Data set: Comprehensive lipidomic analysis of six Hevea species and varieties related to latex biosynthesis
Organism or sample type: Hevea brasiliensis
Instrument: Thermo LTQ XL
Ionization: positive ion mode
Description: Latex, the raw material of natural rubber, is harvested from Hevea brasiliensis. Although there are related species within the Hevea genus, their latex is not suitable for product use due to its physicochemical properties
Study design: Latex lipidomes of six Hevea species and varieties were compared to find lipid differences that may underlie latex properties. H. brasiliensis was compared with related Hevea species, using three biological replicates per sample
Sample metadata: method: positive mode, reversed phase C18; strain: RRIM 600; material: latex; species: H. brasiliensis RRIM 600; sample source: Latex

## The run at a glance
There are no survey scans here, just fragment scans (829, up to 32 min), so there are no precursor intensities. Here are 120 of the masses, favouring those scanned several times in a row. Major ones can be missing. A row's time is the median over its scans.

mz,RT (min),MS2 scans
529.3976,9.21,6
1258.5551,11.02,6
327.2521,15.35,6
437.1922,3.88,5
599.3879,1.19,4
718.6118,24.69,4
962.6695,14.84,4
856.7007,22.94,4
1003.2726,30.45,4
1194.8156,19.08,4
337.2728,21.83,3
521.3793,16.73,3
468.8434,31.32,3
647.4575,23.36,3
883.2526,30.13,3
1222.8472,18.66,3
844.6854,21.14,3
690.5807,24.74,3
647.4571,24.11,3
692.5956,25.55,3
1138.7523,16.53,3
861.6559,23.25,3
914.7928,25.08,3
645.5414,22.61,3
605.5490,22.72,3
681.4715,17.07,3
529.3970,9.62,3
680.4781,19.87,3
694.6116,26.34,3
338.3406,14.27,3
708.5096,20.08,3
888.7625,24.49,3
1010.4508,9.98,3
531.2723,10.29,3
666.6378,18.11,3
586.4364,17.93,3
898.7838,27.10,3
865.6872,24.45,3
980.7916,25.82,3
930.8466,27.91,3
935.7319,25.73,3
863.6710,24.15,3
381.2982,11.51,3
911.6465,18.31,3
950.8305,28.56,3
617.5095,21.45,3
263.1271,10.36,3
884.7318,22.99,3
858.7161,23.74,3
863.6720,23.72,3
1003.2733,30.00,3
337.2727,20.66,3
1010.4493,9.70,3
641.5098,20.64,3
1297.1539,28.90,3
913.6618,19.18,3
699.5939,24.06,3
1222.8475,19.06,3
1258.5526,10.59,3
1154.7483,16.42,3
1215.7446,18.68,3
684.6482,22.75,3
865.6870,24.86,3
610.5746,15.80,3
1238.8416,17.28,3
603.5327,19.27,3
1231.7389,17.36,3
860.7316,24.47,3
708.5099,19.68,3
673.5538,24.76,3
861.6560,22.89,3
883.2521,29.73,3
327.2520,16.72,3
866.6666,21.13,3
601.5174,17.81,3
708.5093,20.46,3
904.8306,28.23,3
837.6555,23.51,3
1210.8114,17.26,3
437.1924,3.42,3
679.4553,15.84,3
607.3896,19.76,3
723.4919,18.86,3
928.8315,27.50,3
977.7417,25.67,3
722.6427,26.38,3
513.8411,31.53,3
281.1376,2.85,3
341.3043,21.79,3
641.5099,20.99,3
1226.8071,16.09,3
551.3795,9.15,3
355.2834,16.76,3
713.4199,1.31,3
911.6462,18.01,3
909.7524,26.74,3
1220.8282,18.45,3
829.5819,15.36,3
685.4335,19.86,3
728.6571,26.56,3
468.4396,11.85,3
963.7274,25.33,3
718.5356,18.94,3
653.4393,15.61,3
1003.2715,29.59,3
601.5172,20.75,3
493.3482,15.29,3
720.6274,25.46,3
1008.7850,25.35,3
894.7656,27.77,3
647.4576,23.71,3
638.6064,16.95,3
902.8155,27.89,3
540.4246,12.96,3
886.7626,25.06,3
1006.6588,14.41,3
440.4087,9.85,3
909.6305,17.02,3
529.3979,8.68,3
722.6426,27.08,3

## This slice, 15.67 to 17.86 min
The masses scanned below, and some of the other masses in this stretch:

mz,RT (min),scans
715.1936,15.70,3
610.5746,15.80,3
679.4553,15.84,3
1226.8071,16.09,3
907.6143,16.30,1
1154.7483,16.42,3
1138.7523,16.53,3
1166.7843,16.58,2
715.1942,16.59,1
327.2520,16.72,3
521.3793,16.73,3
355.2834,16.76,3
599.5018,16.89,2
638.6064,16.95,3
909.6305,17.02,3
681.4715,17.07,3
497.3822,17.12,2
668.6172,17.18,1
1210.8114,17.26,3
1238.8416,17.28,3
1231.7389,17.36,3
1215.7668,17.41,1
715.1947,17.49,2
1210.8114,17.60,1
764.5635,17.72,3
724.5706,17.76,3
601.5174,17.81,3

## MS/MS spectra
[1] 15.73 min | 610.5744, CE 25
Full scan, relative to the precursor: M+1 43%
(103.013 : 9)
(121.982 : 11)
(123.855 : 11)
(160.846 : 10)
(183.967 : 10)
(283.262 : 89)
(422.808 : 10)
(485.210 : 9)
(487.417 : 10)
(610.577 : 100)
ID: Best ion formula, uncertain: C38H76NO4+. This scan alone may not settle the call. Confidence 0.79.
Possible structures for C38H76NO4 [M]+ (probability):
  bis(2-hexadecanoyloxyethyl)-dimethylazanium, CCCCCCCCCCCCCCCC(=O)OCC[N+](C)(C)CCOC(=O)CCCCCCCCCCCCCCC (25%)
  something else (75%)
Annotated peaks:
  610.577: C38H76NO4+ (precursor)
  283.262: C18H35O2+

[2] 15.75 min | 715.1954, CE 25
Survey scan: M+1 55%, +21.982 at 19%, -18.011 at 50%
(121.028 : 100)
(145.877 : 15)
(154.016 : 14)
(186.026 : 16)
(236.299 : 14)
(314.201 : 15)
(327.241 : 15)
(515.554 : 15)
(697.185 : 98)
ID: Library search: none. Formula candidates: C31H37F2N2O13S+ 0.81; C33H35N2O16+ 0.18. The first would be C31H36F2N2O13S as [M+H]+. Under C31H37F2N2O13S+: fragments: 697.185 C31H35F2N2O12S+, 327.241 C21H31N2O+, 154.016 C3H8NO4S+.

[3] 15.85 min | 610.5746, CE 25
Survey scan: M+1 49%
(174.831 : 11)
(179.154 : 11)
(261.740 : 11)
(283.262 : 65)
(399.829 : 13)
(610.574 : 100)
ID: Best ion formula, uncertain: C38H76NO4+. This scan alone may not settle the call. Confidence 0.73.
Possible structures for C38H76NO4 [M]+ (probability):
  bis(2-hexadecanoyloxyethyl)-dimethylazanium, CCCCCCCCCCCCCCCC(=O)OCC[N+](C)(C)CCOC(=O)CCCCCCCCCCCCCCC (13%)
  something else (87%)
Annotated peaks:
  610.574: C38H76NO4+ (precursor)
  283.262: C18H35O2+

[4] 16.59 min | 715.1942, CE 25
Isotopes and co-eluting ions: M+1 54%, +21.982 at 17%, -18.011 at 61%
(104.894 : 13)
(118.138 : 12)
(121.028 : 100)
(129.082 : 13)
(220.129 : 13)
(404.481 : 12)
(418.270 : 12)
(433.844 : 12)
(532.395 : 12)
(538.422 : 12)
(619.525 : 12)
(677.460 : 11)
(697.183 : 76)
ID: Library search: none. Formula: undetermined. Losses from the precursor: H2O to 697.183.

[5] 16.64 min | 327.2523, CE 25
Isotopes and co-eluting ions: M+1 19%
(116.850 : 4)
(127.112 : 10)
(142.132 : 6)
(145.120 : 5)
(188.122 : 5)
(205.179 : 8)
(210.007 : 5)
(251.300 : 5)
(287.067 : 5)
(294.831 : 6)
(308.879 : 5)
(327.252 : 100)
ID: Best ion formula, uncertain: C19H35O4+.

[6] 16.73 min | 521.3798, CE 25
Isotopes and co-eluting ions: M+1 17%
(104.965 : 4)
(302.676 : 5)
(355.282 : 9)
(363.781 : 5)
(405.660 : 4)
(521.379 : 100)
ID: Best ion formula, uncertain: C29H54NaO6+. This scan alone may not settle the call.

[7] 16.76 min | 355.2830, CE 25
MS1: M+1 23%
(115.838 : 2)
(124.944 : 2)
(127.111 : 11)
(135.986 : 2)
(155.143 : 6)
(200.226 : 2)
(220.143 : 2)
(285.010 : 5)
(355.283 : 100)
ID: Best ion formula, uncertain: C21H39O4+. This scan alone may not settle the call. Confidence 0.79.
Annotated peaks:
  355.283: C21H39O4+ (precursor)
  155.143: C10H19O+
  127.111: C8H15O+

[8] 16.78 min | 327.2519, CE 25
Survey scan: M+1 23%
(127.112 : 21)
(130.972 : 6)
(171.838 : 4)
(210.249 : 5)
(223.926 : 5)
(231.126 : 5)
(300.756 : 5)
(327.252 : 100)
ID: Ion formula C19H35O4+; adduct and structure open. This scan alone may not settle the call.

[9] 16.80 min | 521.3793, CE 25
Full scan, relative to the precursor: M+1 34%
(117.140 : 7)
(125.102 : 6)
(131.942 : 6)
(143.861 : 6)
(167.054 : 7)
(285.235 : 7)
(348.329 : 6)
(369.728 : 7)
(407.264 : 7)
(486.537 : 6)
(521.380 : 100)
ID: Best ion formula, uncertain: C29H54NaO6+. This scan alone may not settle the call.

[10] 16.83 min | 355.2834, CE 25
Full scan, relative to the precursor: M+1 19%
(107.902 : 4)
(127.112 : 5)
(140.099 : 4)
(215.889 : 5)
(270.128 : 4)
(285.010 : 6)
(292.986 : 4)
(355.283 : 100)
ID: Ion formula C21H39O4+; adduct and structure open. This scan alone may not settle the call.

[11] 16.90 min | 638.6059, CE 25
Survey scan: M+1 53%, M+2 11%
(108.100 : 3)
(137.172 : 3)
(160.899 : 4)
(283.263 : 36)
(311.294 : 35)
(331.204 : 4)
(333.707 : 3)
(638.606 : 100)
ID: Ion formula C40H80NO4+; adduct and structure open. This scan alone may not settle the call.

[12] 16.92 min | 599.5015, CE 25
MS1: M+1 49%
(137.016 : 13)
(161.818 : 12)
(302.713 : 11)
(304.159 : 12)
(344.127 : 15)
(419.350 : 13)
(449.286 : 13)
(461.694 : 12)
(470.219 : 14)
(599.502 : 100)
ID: Best ion formula, uncertain: C39H67O4+. This scan alone may not settle the call.

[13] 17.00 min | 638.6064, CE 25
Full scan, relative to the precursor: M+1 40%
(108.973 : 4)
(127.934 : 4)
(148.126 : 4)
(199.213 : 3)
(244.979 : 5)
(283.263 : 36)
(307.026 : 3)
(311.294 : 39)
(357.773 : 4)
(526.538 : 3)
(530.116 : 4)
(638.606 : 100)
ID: Ion formula C40H80NO4+; adduct and structure open. This scan alone may not settle the call.

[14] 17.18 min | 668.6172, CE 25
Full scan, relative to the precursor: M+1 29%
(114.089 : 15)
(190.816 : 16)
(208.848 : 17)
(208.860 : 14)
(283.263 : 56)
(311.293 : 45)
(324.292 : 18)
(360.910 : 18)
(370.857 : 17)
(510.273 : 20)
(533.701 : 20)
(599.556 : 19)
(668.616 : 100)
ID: Best ion formula, uncertain: C41H82NO5+.

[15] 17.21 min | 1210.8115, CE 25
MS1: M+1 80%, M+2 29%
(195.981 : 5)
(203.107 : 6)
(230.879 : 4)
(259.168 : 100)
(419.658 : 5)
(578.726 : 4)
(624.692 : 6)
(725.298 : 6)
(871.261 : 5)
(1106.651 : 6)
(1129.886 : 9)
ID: Best ion formula, uncertain: C61H109N11NaO12+. This scan alone may not settle the call. Confidence 0.70.
Possible structures for C61H109N11O12 [M+Na]+ (probability):
  Cyclosporin B, CC=CCC(C)C(O)C1C(=O)NC(C)C(=O)N(C)CC(=O)N(C)C(CC(C)C)C(=O)NC(C(C)C)C(=O)N(C)C(CC(C)C)C(=O)NC(C)C(=O)NC(C)C(=O)N(C)C(CC(C)C)C(=O)N(C)C(CC(C)C)C(=O)N(C)C(C(C)C)C(=O)N1C (14%)
  Cyclosporin E, CC=CCC(C)C(O)C1C(=O)NC(CC)C(=O)N(C)CC(=O)N(C)C(CC(C)C)C(=O)NC(C(C)C)C(=O)N(C)C(CC(C)C)C(=O)NC(C)C(=O)NC(C)C(=O)N(C)C(CC(C)C)C(=O)N(C)C(CC(C)C)C(=O)NC(C(C)C)C(=O)N1C (5%)
  cyclosporin A metabolite M21, CC=CCC(C)C(O)C1C(=O)NC(CC)C(=O)N(C)CC(=O)NC(CC(C)C)C(=O)NC(C(C)C)C(=O)N(C)C(CC(C)C)C(=O)NC(C)C(=O)NC(C)C(=O)N(C)C(CC(C)C)C(=O)N(C)C(CC(C)C)C(=O)N(C)C(C(C)C)C(=O)N1C (3%)
  something else (78%)
Annotated peaks:
  725.298: C34H46N4NaO12+
  259.168: C17H23O2+

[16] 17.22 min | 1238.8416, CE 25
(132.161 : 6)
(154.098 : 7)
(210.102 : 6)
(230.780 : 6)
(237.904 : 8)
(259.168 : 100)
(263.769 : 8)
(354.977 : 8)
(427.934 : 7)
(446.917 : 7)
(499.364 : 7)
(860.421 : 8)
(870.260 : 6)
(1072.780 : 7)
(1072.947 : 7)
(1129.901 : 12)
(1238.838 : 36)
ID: Ion C63H113N11NaO12+, likely [M+Na]+ of C63H113N11O12; structure open. This scan alone may not settle the call. Confidence 0.72.
Possible structures for C63H113N11O12 [M+Na]+ (probability):
  Alisporivir, CC=CCC(C)C(O)C1C(=O)NC(CC)C(=O)N(C)C(C)C(=O)N(CC)C(C(C)C)C(=O)NC(C(C)C)C(=O)N(C)C(CC(C)C)C(=O)NC(C)C(=O)NC(C)C(=O)N(C)C(CC(C)C)C(=O)N(C)C(CC(C)C)C(=O)N(C)C(C(C)C)C(=O)N1C (23%)
  CC=CCC(C)C(O)C1C(=O)NC(CC)C(=O)N(C)C(C)C(=O)N(C)C(CC(C)C)C(=O)NC(C(C)C)C(=O)N(C)C(CC(C)C)C(=O)NC(C)C(=O)NC(C)C(=O)N(C)C(CC(C)C)C(=O)N(C)C(CC(C)C)C(=O)N(C)C(C(C)C)C(=O)N1C (6%)
  CC=CCC(C)C(O)C1C(=O)NC(CC)C(=O)N(C)CC(=O)N(C)C(CC(C)C)C(=O)NC(C(C)C)C(=O)N(C)C(CC(C)C)C(=O)NC(C)C(=O)N(C)C(C)C(=O)N(C)C(CC(C)C)C(=O)N(C)C(CC(C)C)C(=O)N(C)C(C(C)C)C(=O)N1C (3%)
  something else (68%)
Annotated peaks:
  1238.838: C63H113N11NaO12+ (precursor)
  860.421: C36H59N11NaO12+
  259.168: C17H23O2+
  210.102: C13H12N3+

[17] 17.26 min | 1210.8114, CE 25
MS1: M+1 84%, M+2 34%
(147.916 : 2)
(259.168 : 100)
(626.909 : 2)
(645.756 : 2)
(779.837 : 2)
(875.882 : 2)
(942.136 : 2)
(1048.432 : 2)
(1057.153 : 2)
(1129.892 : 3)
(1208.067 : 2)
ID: Best ion formula, uncertain: C61H109N11NaO12+. Confidence 0.63.
Possible structures for C61H109N11O12 [M+Na]+ (probability):
  Cyclosporin B, CC=CCC(C)C(O)C1C(=O)NC(C)C(=O)N(C)CC(=O)N(C)C(CC(C)C)C(=O)NC(C(C)C)C(=O)N(C)C(CC(C)C)C(=O)NC(C)C(=O)NC(C)C(=O)N(C)C(CC(C)C)C(=O)N(C)C(CC(C)C)C(=O)N(C)C(C(C)C)C(=O)N1C (17%)
  Cyclosporin E, CC=CCC(C)C(O)C1C(=O)NC(CC)C(=O)N(C)CC(=O)N(C)C(CC(C)C)C(=O)NC(C(C)C)C(=O)N(C)C(CC(C)C)C(=O)NC(C)C(=O)NC(C)C(=O)N(C)C(CC(C)C)C(=O)N(C)C(CC(C)C)C(=O)NC(C(C)C)C(=O)N1C (6%)
  cyclosporin A metabolite M21, CC=CCC(C)C(O)C1C(=O)NC(CC)C(=O)N(C)CC(=O)NC(CC(C)C)C(=O)NC(C(C)C)C(=O)N(C)C(CC(C)C)C(=O)NC(C)C(=O)NC(C)C(=O)N(C)C(CC(C)C)C(=O)N(C)C(CC(C)C)C(=O)N(C)C(C(C)C)C(=O)N1C (4%)
  CC=CCCC(O)C1C(=O)NC(CC)C(=O)N(C)CC(=O)N(C)C(CC(C)C)C(=O)NC(C(C)C)C(=O)N(C)C(CC(C)C)C(=O)NC(C)C(=O)NC(C)C(=O)N(C)C(CC(C)C)C(=O)N(C)C(CC(C)C)C(=O)N(C)C(C(C)C)C(=O)N1C (3%)
  something else (70%)
Annotated peaks:
  259.168: C17H23O2+

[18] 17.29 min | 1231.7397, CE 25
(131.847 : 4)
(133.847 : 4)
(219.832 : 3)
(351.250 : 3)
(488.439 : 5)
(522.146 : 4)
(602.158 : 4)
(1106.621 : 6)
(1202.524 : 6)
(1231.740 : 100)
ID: Best ion formula, uncertain: C61H105KN10NaO12+. This ion alone may not settle the call.

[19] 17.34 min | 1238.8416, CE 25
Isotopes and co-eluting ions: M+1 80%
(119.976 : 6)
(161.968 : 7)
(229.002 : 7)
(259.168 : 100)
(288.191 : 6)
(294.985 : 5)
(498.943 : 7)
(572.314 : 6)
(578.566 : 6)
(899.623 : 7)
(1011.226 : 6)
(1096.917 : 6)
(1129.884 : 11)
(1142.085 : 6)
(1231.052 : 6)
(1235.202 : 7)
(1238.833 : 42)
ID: Best ion formula, uncertain: C63H113N11NaO12+. This scan alone may not settle the call. Confidence 0.69.
Possible structures for C63H113N11O12 [M+Na]+ (probability):
  Alisporivir, CC=CCC(C)C(O)C1C(=O)NC(CC)C(=O)N(C)C(C)C(=O)N(CC)C(C(C)C)C(=O)NC(C(C)C)C(=O)N(C)C(CC(C)C)C(=O)NC(C)C(=O)NC(C)C(=O)N(C)C(CC(C)C)C(=O)N(C)C(CC(C)C)C(=O)N(C)C(C(C)C)C(=O)N1C (26%)
  something else (74%)
Annotated peaks:
  1238.833: C63H113N11NaO12+ (precursor)
  259.168: C17H23O2+

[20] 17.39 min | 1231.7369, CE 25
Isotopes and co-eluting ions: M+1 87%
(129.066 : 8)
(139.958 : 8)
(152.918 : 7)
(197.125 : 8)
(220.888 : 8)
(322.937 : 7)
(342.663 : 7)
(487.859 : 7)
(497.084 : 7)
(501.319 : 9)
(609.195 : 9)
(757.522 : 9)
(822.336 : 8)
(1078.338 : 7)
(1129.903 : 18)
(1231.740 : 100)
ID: Best ion formula, uncertain: C61H105KN10NaO12+. This ion alone may not settle the call. Confidence 0.65.
Annotated peaks:
  1231.740: C61H105KN10NaO12+ (precursor)
  822.336: C36H54KN7NaO11+
  322.937: C5H4KN2O12+

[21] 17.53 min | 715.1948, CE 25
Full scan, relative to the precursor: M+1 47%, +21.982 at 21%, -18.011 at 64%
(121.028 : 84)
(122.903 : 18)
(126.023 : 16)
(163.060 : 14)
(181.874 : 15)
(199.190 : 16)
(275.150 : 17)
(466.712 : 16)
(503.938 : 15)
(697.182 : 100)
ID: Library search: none. Formula candidates: C33H35N2O16+ 0.24. Losses from the precursor: H2O to 697.182.

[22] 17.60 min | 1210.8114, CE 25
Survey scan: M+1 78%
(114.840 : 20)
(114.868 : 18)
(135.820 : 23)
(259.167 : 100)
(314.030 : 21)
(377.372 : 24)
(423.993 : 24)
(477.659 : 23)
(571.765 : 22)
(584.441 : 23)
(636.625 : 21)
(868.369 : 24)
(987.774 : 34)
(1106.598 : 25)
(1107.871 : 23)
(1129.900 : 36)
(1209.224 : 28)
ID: Best ion formula, uncertain: C61H109N11NaO12+. Some main peaks are unassigned, so the spectrum may be mixed.

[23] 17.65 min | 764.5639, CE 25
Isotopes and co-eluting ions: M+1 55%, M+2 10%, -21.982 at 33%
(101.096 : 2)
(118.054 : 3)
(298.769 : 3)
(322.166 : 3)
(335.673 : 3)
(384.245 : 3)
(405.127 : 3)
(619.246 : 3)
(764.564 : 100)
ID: Best ion formula, uncertain: C42H79NNaO9+. This ion alone may not settle the call.

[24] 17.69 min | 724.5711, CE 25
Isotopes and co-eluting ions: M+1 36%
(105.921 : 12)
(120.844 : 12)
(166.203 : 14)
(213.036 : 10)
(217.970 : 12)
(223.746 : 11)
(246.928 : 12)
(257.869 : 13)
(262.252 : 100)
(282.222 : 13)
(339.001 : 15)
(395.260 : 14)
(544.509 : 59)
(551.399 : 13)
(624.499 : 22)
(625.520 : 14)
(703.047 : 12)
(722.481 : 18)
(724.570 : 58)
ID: Best ion formula, uncertain: C42H78NO8+.

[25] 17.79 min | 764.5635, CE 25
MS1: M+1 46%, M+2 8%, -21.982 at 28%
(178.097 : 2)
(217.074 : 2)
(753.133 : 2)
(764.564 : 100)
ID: Ion formula C42H79NNaO9+; adduct and structure open. This ion alone may not settle the call.

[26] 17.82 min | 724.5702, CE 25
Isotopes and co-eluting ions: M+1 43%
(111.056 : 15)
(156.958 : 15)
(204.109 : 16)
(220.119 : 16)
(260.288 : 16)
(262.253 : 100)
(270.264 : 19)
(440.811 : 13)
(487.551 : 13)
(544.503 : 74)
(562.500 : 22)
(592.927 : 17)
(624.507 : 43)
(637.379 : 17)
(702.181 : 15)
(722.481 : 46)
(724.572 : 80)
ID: Best ion formula, uncertain: C42H78NO8+.

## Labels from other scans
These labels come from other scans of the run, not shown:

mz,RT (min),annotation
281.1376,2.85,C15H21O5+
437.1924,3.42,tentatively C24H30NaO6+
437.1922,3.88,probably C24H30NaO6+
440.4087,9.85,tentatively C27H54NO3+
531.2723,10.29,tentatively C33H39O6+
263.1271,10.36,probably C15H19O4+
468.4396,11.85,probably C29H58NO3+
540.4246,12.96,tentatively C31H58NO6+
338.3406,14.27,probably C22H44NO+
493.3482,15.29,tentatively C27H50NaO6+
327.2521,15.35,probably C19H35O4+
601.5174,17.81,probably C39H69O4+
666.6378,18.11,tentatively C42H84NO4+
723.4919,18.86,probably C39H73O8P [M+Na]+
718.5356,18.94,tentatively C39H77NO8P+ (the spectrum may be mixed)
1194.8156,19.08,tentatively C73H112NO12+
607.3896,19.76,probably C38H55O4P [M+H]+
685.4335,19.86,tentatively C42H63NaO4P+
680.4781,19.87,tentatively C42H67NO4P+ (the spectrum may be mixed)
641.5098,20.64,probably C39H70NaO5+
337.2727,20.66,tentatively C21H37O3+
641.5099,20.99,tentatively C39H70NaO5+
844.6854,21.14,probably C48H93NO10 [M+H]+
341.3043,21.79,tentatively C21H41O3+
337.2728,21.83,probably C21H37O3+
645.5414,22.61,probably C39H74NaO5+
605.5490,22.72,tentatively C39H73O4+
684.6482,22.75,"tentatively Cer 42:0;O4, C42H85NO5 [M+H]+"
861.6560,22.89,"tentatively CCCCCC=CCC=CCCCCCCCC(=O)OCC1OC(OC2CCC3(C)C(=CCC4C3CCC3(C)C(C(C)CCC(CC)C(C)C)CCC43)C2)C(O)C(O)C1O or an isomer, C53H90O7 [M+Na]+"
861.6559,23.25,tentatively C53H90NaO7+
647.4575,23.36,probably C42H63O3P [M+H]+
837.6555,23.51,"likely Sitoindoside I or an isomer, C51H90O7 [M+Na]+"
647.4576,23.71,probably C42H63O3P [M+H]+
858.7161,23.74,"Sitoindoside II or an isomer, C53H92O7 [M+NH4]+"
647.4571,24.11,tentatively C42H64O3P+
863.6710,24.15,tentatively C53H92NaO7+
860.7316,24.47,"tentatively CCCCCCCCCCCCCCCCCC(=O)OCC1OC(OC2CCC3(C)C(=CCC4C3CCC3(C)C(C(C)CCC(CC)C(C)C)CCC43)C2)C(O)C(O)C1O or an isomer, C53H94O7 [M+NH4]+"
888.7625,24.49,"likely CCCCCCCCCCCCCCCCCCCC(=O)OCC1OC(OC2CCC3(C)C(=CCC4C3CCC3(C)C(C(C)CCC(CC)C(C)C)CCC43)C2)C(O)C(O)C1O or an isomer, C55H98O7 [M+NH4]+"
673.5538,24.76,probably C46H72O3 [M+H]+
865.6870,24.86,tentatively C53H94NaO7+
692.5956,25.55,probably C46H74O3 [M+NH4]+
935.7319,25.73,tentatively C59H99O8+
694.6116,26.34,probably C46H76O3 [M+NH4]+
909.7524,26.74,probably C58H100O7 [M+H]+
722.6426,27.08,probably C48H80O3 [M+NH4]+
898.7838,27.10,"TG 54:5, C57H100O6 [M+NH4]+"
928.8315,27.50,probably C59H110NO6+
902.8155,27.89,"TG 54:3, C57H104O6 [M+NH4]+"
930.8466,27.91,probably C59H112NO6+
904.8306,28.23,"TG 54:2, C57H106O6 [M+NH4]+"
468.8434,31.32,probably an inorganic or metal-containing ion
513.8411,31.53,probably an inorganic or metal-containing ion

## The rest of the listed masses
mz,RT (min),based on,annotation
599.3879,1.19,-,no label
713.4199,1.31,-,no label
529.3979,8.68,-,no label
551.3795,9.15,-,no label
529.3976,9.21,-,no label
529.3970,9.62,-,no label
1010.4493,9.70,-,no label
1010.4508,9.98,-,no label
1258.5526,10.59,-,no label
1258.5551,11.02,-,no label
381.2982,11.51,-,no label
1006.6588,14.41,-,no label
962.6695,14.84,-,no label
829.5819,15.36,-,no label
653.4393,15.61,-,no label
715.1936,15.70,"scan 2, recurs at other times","no label (perhaps background, or a peak's tail)"
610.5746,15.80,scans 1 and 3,tentatively C38H76NO4+
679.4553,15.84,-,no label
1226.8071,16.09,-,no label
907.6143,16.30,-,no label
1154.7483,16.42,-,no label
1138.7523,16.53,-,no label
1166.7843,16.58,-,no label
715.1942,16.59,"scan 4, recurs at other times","no label (perhaps background, or a peak's tail)"
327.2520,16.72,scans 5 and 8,tentatively C19H35O4+
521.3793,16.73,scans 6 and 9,tentatively C29H54NaO6+
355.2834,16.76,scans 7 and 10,tentatively C21H39O4+
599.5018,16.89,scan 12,tentatively C39H67O4+
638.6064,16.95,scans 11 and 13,probably C40H80NO4+
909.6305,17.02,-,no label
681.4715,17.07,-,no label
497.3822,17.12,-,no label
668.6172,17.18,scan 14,tentatively C41H82NO5+
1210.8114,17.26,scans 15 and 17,tentatively C61H109N11NaO12+
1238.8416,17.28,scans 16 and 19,probably C63H113N11O12 [M+Na]+
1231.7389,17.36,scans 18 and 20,tentatively C61H105KN10NaO12+
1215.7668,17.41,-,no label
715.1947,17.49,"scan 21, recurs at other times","no label (perhaps background, or a peak's tail)"
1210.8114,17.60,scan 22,tentatively C61H109N11NaO12+ (the spectrum may be mixed)
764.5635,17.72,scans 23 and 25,tentatively C42H79NNaO9+
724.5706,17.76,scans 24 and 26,tentatively C42H78NO8+
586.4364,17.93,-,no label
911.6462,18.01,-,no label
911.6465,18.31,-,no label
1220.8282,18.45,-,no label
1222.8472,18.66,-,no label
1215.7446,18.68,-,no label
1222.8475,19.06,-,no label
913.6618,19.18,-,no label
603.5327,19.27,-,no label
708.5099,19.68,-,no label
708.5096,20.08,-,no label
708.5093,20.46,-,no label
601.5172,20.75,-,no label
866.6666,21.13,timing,probably [M+Na]+ of the molecule that gives 844.6854 (C48H93NO10)
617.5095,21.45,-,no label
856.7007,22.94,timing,probably [M+NH4]+ of the molecule that gives 861.6560 (C53H90O7)
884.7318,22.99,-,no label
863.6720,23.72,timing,probably [M+Na]+ of the molecule that gives 858.7161 (Sitoindoside II or an isomer)
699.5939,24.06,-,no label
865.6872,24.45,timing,probably [M+Na]+ of the molecule that gives 860.7316 (C53H94O7)
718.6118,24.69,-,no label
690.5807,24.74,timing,probably [M+NH4]+ of the molecule that gives 673.5538 (C46H72O3)
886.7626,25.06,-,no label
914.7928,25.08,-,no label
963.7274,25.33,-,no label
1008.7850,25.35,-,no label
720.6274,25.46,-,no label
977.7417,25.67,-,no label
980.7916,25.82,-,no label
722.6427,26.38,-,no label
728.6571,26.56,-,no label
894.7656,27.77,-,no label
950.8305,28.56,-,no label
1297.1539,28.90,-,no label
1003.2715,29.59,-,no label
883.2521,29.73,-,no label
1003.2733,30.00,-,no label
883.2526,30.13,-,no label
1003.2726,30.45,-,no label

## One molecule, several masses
- At 21.14 min, 2 masses probably come from one molecule, C48H93NO10: 844.6854 [M+H]+ and 866.6666 [M+Na]+.
- At 22.89 min, 2 masses probably come from one molecule, tentatively CCCCCC=CCC=CCCCCCCCC(=O)OCC1OC(OC2CCC3(C)C(=CCC4C3CCC3(C)C(C(C)CCC(CC)C(C)C)CCC43)C2)C(O)C(O)C1O or an isomer (C53H90O7): 861.6560 [M+Na]+ and 856.7007 [M+NH4]+.
- At 23.74 min, 2 masses probably come from one molecule, Sitoindoside II or an isomer (C53H92O7): 858.7161 [M+NH4]+ and 863.6720 [M+Na]+.
- At 24.47 min, 2 masses probably come from one molecule, tentatively CCCCCCCCCCCCCCCCCC(=O)OCC1OC(OC2CCC3(C)C(=CCC4C3CCC3(C)C(C(C)CCC(CC)C(C)C)CCC43)C2)C(O)C(O)C1O or an isomer (C53H94O7): 860.7316 [M+NH4]+ and 865.6872 [M+Na]+.
- At 24.76 min, 2 masses probably come from one molecule, C46H72O3: 673.5538 [M+H]+ and 690.5807 [M+NH4]+.